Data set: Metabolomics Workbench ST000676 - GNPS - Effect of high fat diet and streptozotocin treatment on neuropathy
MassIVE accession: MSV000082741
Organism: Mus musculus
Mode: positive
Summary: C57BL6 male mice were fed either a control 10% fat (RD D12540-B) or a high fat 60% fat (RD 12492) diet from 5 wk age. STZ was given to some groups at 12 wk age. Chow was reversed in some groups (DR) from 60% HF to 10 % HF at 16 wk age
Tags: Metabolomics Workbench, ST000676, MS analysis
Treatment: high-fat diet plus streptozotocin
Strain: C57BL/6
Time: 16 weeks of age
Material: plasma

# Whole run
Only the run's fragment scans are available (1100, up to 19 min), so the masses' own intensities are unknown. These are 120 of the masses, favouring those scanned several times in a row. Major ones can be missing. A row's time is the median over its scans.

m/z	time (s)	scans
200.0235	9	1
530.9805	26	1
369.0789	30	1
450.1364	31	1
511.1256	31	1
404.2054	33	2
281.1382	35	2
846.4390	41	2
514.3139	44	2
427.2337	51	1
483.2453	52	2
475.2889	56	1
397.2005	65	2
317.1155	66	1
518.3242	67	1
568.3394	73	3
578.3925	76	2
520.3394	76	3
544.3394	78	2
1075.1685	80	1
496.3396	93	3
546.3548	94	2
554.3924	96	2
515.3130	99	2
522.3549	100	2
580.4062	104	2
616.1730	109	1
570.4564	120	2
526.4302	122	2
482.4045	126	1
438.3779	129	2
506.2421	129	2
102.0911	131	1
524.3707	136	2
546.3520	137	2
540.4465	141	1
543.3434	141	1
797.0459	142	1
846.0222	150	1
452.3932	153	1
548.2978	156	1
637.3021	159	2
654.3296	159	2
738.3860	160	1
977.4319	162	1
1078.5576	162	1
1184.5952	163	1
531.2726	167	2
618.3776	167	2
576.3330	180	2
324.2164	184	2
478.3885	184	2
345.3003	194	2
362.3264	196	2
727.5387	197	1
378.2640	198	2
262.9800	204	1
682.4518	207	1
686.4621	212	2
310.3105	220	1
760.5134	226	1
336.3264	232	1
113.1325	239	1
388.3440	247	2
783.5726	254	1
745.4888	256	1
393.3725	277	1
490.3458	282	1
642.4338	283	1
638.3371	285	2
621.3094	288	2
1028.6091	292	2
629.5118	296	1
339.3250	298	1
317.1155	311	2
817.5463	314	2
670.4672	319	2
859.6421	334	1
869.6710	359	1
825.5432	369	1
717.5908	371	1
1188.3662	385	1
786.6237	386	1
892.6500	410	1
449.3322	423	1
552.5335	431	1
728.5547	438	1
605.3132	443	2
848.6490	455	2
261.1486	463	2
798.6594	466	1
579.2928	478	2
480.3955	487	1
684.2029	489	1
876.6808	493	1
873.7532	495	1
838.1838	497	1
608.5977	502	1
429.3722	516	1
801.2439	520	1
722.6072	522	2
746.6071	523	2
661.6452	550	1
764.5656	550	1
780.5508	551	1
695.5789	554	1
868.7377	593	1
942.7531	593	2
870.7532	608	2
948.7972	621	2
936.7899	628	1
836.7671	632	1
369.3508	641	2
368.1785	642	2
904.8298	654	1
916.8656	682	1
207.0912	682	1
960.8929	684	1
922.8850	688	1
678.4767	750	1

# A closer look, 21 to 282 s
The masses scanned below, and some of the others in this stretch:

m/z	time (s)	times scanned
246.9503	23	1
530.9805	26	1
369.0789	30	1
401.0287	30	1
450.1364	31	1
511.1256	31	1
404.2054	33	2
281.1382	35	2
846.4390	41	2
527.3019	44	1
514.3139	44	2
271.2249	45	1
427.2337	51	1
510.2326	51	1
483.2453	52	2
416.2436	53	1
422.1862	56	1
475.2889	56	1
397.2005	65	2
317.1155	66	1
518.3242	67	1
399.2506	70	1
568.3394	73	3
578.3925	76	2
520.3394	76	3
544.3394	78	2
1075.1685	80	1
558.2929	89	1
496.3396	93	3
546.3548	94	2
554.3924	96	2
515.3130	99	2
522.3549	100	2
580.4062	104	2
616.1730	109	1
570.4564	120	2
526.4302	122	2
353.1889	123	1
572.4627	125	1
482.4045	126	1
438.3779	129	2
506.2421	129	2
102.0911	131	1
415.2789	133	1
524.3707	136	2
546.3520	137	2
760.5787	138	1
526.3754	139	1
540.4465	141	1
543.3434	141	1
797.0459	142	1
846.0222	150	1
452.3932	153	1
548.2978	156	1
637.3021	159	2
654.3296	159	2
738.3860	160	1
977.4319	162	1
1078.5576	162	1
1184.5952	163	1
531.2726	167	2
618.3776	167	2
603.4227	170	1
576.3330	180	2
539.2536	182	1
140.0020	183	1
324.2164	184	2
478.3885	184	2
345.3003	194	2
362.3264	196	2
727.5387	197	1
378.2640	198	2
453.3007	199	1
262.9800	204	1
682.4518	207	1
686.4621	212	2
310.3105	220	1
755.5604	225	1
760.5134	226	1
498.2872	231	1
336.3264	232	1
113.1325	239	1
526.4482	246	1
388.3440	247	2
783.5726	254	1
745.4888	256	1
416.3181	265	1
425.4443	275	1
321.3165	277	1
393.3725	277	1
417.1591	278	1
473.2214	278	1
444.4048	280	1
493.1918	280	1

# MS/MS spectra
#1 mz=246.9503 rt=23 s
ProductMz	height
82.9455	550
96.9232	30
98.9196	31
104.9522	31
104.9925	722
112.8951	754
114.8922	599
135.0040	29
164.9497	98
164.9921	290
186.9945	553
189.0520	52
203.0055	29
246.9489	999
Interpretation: Likely inorganic or metal-containing ion. Confidence 0.80.

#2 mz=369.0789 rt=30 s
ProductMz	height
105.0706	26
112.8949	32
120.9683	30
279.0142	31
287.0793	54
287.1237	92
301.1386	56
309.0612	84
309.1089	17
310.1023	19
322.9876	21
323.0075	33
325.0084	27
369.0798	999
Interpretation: Small ions: 105.0706 C8H9+.

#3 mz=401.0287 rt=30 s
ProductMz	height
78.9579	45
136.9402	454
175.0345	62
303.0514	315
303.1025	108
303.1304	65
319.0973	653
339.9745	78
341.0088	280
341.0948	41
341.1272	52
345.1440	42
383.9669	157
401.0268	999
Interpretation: Neutral losses: C2H4O2 to 341.0088, H3PO4 to 303.0514.

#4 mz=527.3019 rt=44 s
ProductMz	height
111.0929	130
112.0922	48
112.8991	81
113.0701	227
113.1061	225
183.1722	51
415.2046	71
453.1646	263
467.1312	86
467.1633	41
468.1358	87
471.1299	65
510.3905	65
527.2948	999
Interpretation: Small ions: 113.1061 C6H13N2+.

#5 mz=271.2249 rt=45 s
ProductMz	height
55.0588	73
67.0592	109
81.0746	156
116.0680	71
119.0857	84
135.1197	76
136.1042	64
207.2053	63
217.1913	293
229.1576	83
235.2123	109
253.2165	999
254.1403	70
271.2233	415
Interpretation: Tentative composition C16H31O3+. Confidence 0.52.
Fragment ions:
- m/z 271.2233 C16H31O3+ precursor
- m/z 253.2165 C16H29O2+ loss of H2O
- m/z 119.0857 C9H11+

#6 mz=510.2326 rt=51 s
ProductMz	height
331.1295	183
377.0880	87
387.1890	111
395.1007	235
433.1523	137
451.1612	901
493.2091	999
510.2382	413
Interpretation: Neutral losses: C3H9N to 451.1612.

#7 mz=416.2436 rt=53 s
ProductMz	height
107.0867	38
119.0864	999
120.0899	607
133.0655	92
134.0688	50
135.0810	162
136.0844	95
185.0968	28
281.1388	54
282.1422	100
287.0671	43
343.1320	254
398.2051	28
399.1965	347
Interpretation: Small ions: 135.0810 C9H11O+, 119.0864 C9H11+.

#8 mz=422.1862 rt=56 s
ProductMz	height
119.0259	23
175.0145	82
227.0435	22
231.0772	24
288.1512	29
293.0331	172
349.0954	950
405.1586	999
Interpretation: Neutral losses: NH3 to 405.1586. Ranked ion formulas (unconfirmed): C19H33KN3O3S+, score 0.12.

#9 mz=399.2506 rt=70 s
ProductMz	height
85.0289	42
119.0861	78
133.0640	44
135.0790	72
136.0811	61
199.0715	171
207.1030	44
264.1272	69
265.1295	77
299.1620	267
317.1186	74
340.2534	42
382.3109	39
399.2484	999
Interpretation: Tentatively Tri(butoxyethyl)phosphate, CCCCOCCOP(=O)(OCCOCCCC)OCCOCCCC or a related isomer (C18H39O7P, [M+H]+). Confidence 0.70. Likely class: Organic phosphoric acids and derivatives.
Candidates for C18H39O7P [M+H]+, with the chance of each:
- 0.67 Tri(butoxyethyl)phosphate, CCCCOCCOP(=O)(OCCOCCCC)OCCOCCCC
- 0.05 tris[1-(2-methylpropoxy)ethyl] phosphate, CC(C)COC(C)OP(=O)(OC(C)OCC(C)C)OC(C)OCC(C)C
- 0.28 something else
Fragment ions:
- m/z 399.2484 C18H40O7P+ precursor
- m/z 299.1620 C12H28O6P+ loss of C6H12O
- m/z 199.0715 C6H16O5P+
- m/z 133.0640 C9H9O+
- m/z 119.0861 C9H11+
- m/z 85.0289 C4H5O2+

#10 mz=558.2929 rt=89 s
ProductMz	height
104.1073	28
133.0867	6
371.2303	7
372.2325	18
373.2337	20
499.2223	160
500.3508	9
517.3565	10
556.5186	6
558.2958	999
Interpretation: A weak lead: LPC 18:2, C26H50NO7P, [M+K]+. This ion alone may not settle the call. Confidence 0.53.
Fragment ions:
- m/z 558.2958 C26H50KNO7P+ precursor
- m/z 499.2223 C23H41KO7P+ loss of C3H9N
- m/z 104.1073 C5H14NO+

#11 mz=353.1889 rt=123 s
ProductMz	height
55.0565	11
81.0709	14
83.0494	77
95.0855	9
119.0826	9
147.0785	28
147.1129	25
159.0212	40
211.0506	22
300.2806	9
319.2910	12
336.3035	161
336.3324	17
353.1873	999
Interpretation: Small ions: 95.0855 C7H11+, 81.0709 C6H9+.

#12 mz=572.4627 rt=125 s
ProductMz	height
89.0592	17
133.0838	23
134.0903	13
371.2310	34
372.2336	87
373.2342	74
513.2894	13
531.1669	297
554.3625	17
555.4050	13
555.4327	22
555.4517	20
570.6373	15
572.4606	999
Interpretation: Tentative composition C29H64NO9+. The selected precursor is its M+2 isotope peak.

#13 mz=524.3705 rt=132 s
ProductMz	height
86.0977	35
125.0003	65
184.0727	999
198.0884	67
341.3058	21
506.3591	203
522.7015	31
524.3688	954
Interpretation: [M+H]+ of LPC 18:0, C26H54NO7P; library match, given at the level the spectrum supports. Belongs to lysophosphatidylcholine.
Fragment ions:
- m/z 524.3688 C26H55NO7P+ precursor
- m/z 506.3591 C26H53NO6P+ loss of H2O
- m/z 184.0727 C5H15NO4P+

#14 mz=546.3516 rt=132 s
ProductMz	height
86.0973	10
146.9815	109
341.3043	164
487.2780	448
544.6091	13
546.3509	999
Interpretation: Elutes with scan 13, and together they fit one molecule, C26H54NO7P, as [M+H]+ there and [M+Na]+ here. Likely the lipid LPC 18:0 (C26H54NO7P, [M+Na]+). Confidence 0.74.
Fragment ions:
- m/z 546.3509 C26H54NNaO7P+ precursor
- m/z 487.2780 C23H45NaO7P+ loss of C3H9N
- m/z 341.3043 C21H41O3+
- m/z 146.9815 C2H5NaO4P+

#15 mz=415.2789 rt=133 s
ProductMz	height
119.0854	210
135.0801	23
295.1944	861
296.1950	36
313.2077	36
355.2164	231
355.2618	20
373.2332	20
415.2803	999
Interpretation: Small ions: 119.0854 C9H11+. Ranked ion formulas (unconfirmed): C21H39N2O6+, score 0.18.

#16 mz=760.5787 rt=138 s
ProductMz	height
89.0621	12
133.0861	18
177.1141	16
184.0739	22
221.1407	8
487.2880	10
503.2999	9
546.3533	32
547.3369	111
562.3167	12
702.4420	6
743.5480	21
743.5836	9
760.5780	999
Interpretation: Tentative composition C38H82NO13+. This spectrum alone may not be enough to confirm it.

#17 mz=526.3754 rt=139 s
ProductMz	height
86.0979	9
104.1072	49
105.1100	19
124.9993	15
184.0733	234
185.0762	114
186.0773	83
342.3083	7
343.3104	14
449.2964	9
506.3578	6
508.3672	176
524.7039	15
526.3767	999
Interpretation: Tentative composition C26H55NO7P+. The selected precursor is its M+2 isotope peak.

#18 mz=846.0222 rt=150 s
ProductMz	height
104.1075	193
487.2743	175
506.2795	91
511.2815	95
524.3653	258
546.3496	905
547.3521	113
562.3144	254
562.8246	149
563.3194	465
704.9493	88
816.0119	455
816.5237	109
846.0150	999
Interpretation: Neutral losses: CH2O to 816.0119. Small ions: 104.1075 C5H14NO+.

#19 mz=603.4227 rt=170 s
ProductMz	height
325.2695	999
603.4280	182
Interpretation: Tentative composition C34H60NaO7+. Confidence 0.51.
Fragment ions:
- m/z 603.4280 C34H60NaO7+ precursor
- m/z 325.2695 C18H38NaO3+

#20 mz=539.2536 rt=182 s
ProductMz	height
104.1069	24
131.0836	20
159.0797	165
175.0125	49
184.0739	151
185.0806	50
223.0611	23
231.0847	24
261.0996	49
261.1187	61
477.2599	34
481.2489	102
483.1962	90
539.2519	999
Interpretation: Small ions: 104.1069 C5H14NO+.

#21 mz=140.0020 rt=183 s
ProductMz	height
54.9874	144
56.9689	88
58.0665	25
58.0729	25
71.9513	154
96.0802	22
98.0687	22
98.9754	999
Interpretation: Likely inorganic or metal-containing ion. Confidence 0.80.

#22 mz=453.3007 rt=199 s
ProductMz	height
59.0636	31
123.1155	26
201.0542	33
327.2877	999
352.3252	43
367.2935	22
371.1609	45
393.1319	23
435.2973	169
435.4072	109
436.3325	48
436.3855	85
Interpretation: Ranked ion formulas (unconfirmed): C29H41O4+, score 0.08.

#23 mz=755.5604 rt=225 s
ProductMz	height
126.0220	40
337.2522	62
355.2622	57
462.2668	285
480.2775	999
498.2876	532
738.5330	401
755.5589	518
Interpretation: Neutral losses: NH3 to 738.5330. Ranked ion formulas (unconfirmed): C51H71N4O+, score 0.16.

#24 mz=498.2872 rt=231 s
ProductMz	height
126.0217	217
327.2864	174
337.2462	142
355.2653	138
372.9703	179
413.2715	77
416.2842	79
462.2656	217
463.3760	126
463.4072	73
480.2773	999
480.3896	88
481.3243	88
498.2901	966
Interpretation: Likely formula C26H43NO6S ([M+H]+, ion C26H44NO6S+). Confidence 0.81. Likely class: Steroids and steroid derivatives.
Fragment ions:
- m/z 498.2901 C26H44NO6S+ precursor
- m/z 480.2773 C26H42NO5S+ loss of H2O
- m/z 462.2656 C26H40NO4S+ loss of 2 H2O
- m/z 416.2842 C22H42NO4S+ loss of C4H2O2
- m/z 413.2715 C23H41O4S+ loss of C3H3NO2
- m/z 126.0217 C2H8NO3S+

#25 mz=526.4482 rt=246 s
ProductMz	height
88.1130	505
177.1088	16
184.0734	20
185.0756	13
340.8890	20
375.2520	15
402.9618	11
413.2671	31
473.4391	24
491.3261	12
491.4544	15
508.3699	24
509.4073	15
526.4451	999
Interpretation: Small ions: 88.1130 C5H14N+. Ranked ion formulas (unconfirmed): C31H60NO5+, score 0.12.

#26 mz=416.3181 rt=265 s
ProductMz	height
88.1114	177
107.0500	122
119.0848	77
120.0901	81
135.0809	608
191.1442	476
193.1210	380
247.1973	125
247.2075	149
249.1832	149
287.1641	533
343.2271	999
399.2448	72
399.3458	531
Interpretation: Small ions: 135.0809 C9H11O+, 119.0848 C9H11+, 107.0500 C7H7O+, 88.1114 C5H14N+. Ranked ion formulas (unconfirmed): C26H42NO3+, score 0.24.

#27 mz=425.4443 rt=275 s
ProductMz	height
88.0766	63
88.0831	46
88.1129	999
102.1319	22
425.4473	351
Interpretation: Small ions: 88.1129 C5H14N+, 88.0766 C4H10NO+. Ranked ion formulas (unconfirmed): C27H57N2O+, score 0.35.

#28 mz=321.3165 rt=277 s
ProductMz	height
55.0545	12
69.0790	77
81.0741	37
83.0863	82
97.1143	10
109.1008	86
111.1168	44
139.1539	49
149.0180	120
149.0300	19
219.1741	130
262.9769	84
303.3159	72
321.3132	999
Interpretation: Small ions: 111.1168 C8H15+, 109.1008 C8H13+, 83.0863 C6H11+, 55.0545 C4H7+.

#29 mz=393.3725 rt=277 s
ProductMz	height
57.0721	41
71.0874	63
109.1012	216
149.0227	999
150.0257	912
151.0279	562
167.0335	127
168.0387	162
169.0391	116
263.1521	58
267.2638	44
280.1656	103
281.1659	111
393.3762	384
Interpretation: Ion formula C26H49O2+; adduct and structure open. This ion alone may not settle the call. Some main peaks are unassigned, so the spectrum may be mixed.

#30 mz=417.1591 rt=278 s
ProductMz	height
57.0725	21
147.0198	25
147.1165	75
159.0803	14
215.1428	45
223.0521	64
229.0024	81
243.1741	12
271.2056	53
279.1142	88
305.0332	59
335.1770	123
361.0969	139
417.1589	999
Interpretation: [M+H]+ of C19H30O6P2; best candidate, uncertain: CC(C)(C)c1ccc(OP2OCC3(COP(O)OC3)CO2)c(C(C)(C)C)c1. Confidence 0.53.
Candidates for C19H30O6P2 [M+H]+, with the chance of each:
- 0.53 CC(C)(C)c1ccc(OP2OCC3(COP(O)OC3)CO2)c(C(C)(C)C)c1
- 0.47 something else
Fragment ions:
- m/z 417.1589 C19H31O6P2+ precursor
- m/z 361.0969 C15H23O6P2+ loss of C4H8
- m/z 335.1770 C19H28O3P+ loss of H3O3P
- m/z 305.0332 C11H15O6P2+ loss of C8H16
- m/z 279.1142 C15H20O3P+ loss of C4H11O3P
- m/z 243.1741 C17H23O+ loss of C2H8O5P2
- m/z 229.0024 C5H11O6P2+ loss of C14H20
- m/z 223.0521 C11H12O3P+ loss of C8H19O3P
- m/z 215.1428 C15H19O+
- m/z 159.0803 C11H11O+
- m/z 147.1165 C11H15+
- m/z 147.0198 C5H8O3P+

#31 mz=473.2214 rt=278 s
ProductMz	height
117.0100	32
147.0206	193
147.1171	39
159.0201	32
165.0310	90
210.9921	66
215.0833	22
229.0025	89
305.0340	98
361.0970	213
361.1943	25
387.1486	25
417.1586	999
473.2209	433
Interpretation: Neutral losses: C4H8 to 417.1586. Ranked ion formulas (unconfirmed): C23H39O6P2+, score 0.11.

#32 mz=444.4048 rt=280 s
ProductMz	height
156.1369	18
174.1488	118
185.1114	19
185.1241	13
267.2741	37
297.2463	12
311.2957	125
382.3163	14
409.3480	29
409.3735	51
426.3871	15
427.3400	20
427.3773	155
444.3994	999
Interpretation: Neutral losses: NH3 to 427.3773. Ranked ion formulas (unconfirmed): C26H54NO4+, score 0.76. Assuming C26H54NO4+: assigned ions: 427.3773 C26H51O4+, 311.2957 C20H39O2+, 174.1488 C9H20NO2+.

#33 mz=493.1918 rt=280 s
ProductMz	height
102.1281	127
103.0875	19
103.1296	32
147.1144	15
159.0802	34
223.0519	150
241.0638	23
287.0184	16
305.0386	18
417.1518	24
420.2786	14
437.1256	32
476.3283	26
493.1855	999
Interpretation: Small ions: 103.0875 C4H11N2O+, 102.1281 C6H16N+.

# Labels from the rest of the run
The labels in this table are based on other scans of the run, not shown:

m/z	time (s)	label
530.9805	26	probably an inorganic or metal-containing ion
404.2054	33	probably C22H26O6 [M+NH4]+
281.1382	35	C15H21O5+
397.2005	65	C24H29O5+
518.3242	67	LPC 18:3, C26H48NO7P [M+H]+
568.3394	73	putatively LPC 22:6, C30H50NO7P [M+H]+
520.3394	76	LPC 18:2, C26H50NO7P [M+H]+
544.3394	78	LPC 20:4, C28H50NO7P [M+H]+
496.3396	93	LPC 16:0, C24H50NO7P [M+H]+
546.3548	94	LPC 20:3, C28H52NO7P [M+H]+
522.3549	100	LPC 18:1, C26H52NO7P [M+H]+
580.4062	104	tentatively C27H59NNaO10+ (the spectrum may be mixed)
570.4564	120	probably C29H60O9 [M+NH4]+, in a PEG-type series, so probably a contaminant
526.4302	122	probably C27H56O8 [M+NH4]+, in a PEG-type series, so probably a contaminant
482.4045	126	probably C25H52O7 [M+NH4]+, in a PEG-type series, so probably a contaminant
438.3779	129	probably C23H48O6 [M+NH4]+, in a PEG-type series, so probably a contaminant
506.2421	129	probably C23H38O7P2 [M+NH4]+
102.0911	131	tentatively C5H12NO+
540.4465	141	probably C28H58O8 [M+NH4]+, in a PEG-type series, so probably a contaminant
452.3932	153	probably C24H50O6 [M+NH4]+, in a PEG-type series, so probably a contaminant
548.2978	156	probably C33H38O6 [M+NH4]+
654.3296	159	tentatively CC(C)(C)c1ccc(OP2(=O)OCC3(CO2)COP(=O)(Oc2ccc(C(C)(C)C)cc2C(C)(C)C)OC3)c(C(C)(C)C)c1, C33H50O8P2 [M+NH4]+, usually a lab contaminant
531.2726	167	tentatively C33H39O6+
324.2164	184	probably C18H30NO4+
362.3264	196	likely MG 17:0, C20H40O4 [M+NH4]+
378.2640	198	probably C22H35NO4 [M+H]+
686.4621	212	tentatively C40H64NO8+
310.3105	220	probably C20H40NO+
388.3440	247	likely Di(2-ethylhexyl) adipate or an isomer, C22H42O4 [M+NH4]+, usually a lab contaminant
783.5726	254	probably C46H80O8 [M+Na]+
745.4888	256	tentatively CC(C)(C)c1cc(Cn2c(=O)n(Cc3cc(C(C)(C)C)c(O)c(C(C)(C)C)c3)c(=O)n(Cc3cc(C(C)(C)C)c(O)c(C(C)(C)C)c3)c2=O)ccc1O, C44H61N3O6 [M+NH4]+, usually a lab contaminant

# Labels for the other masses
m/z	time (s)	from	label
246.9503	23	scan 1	probably an inorganic or metal-containing ion
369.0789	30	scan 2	unassigned
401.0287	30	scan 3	unassigned
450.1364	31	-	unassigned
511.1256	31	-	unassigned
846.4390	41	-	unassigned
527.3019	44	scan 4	unassigned
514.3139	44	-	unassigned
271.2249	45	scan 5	tentatively C16H31O3+
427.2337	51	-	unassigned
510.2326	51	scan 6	unassigned
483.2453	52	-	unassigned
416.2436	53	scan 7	unassigned
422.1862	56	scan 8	unassigned
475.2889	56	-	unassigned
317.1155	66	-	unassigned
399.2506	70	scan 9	tentatively Tri(butoxyethyl)phosphate or an isomer, C18H39O7P [M+H]+, usually a lab contaminant
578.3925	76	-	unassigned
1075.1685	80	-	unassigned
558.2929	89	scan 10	tentatively LPC 18:2, C26H50NO7P [M+K]+
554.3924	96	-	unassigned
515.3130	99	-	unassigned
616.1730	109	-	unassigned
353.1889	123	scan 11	unassigned
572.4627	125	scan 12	perhaps an isotope peak of C29H64NO9+
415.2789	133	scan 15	unassigned
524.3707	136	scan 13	putatively LPC 18:0, C26H54NO7P [M+H]+
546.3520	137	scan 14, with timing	probably [M+Na]+ of the molecule that gives 524.3707 (putatively LPC 18:0)
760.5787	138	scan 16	tentatively C38H82NO13+
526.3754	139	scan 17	perhaps an isotope peak of C26H55NO7P+
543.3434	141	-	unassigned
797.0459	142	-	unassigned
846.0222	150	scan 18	unassigned
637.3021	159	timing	probably [M+H]+ of the molecule that gives 654.3296 (C33H50O8P2), usually a lab contaminant
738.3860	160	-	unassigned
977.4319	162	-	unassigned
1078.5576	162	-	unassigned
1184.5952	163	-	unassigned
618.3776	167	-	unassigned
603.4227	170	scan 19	tentatively C34H60NaO7+
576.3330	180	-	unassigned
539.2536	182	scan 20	unassigned
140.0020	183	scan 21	probably an inorganic or metal-containing ion
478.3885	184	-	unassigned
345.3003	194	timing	probably [M+H]+ of the molecule that gives 362.3264 (likely MG 17:0)
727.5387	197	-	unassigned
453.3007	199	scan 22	unassigned
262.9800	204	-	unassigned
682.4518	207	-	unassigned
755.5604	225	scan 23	unassigned
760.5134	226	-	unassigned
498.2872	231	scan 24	probably C26H43NO6S [M+H]+
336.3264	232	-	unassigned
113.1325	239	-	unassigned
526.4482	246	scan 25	unassigned
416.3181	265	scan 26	unassigned
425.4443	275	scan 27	unassigned
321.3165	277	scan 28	unassigned
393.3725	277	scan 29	probably C26H49O2+ (the spectrum may be mixed)
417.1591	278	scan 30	tentatively CC(C)(C)c1ccc(OP2OCC3(COP(O)OC3)CO2)c(C(C)(C)C)c1, C19H30O6P2 [M+H]+, usually a lab contaminant
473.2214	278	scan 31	unassigned
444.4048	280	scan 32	unassigned
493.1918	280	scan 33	unassigned

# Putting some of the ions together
- At 136 s, 2 masses probably come from one molecule, putatively LPC 18:0 (C26H54NO7P): 524.3707 [M+H]+ and 546.3520 [M+Na]+.
- At 159 s, 2 masses probably come from one molecule, tentatively CC(C)(C)c1ccc(OP2(=O)OCC3(CO2)COP(=O)(Oc2ccc(C(C)(C)C)cc2C(C)(C)C)OC3)c(C(C)(C)C)c1 (C33H50O8P2), usually a lab contaminant: 654.3296 [M+NH4]+ and 637.3021 [M+H]+.
- At 196 s, 2 masses probably come from one molecule, likely MG 17:0 (C20H40O4): 362.3264 [M+NH4]+ and 345.3003 [M+H]+.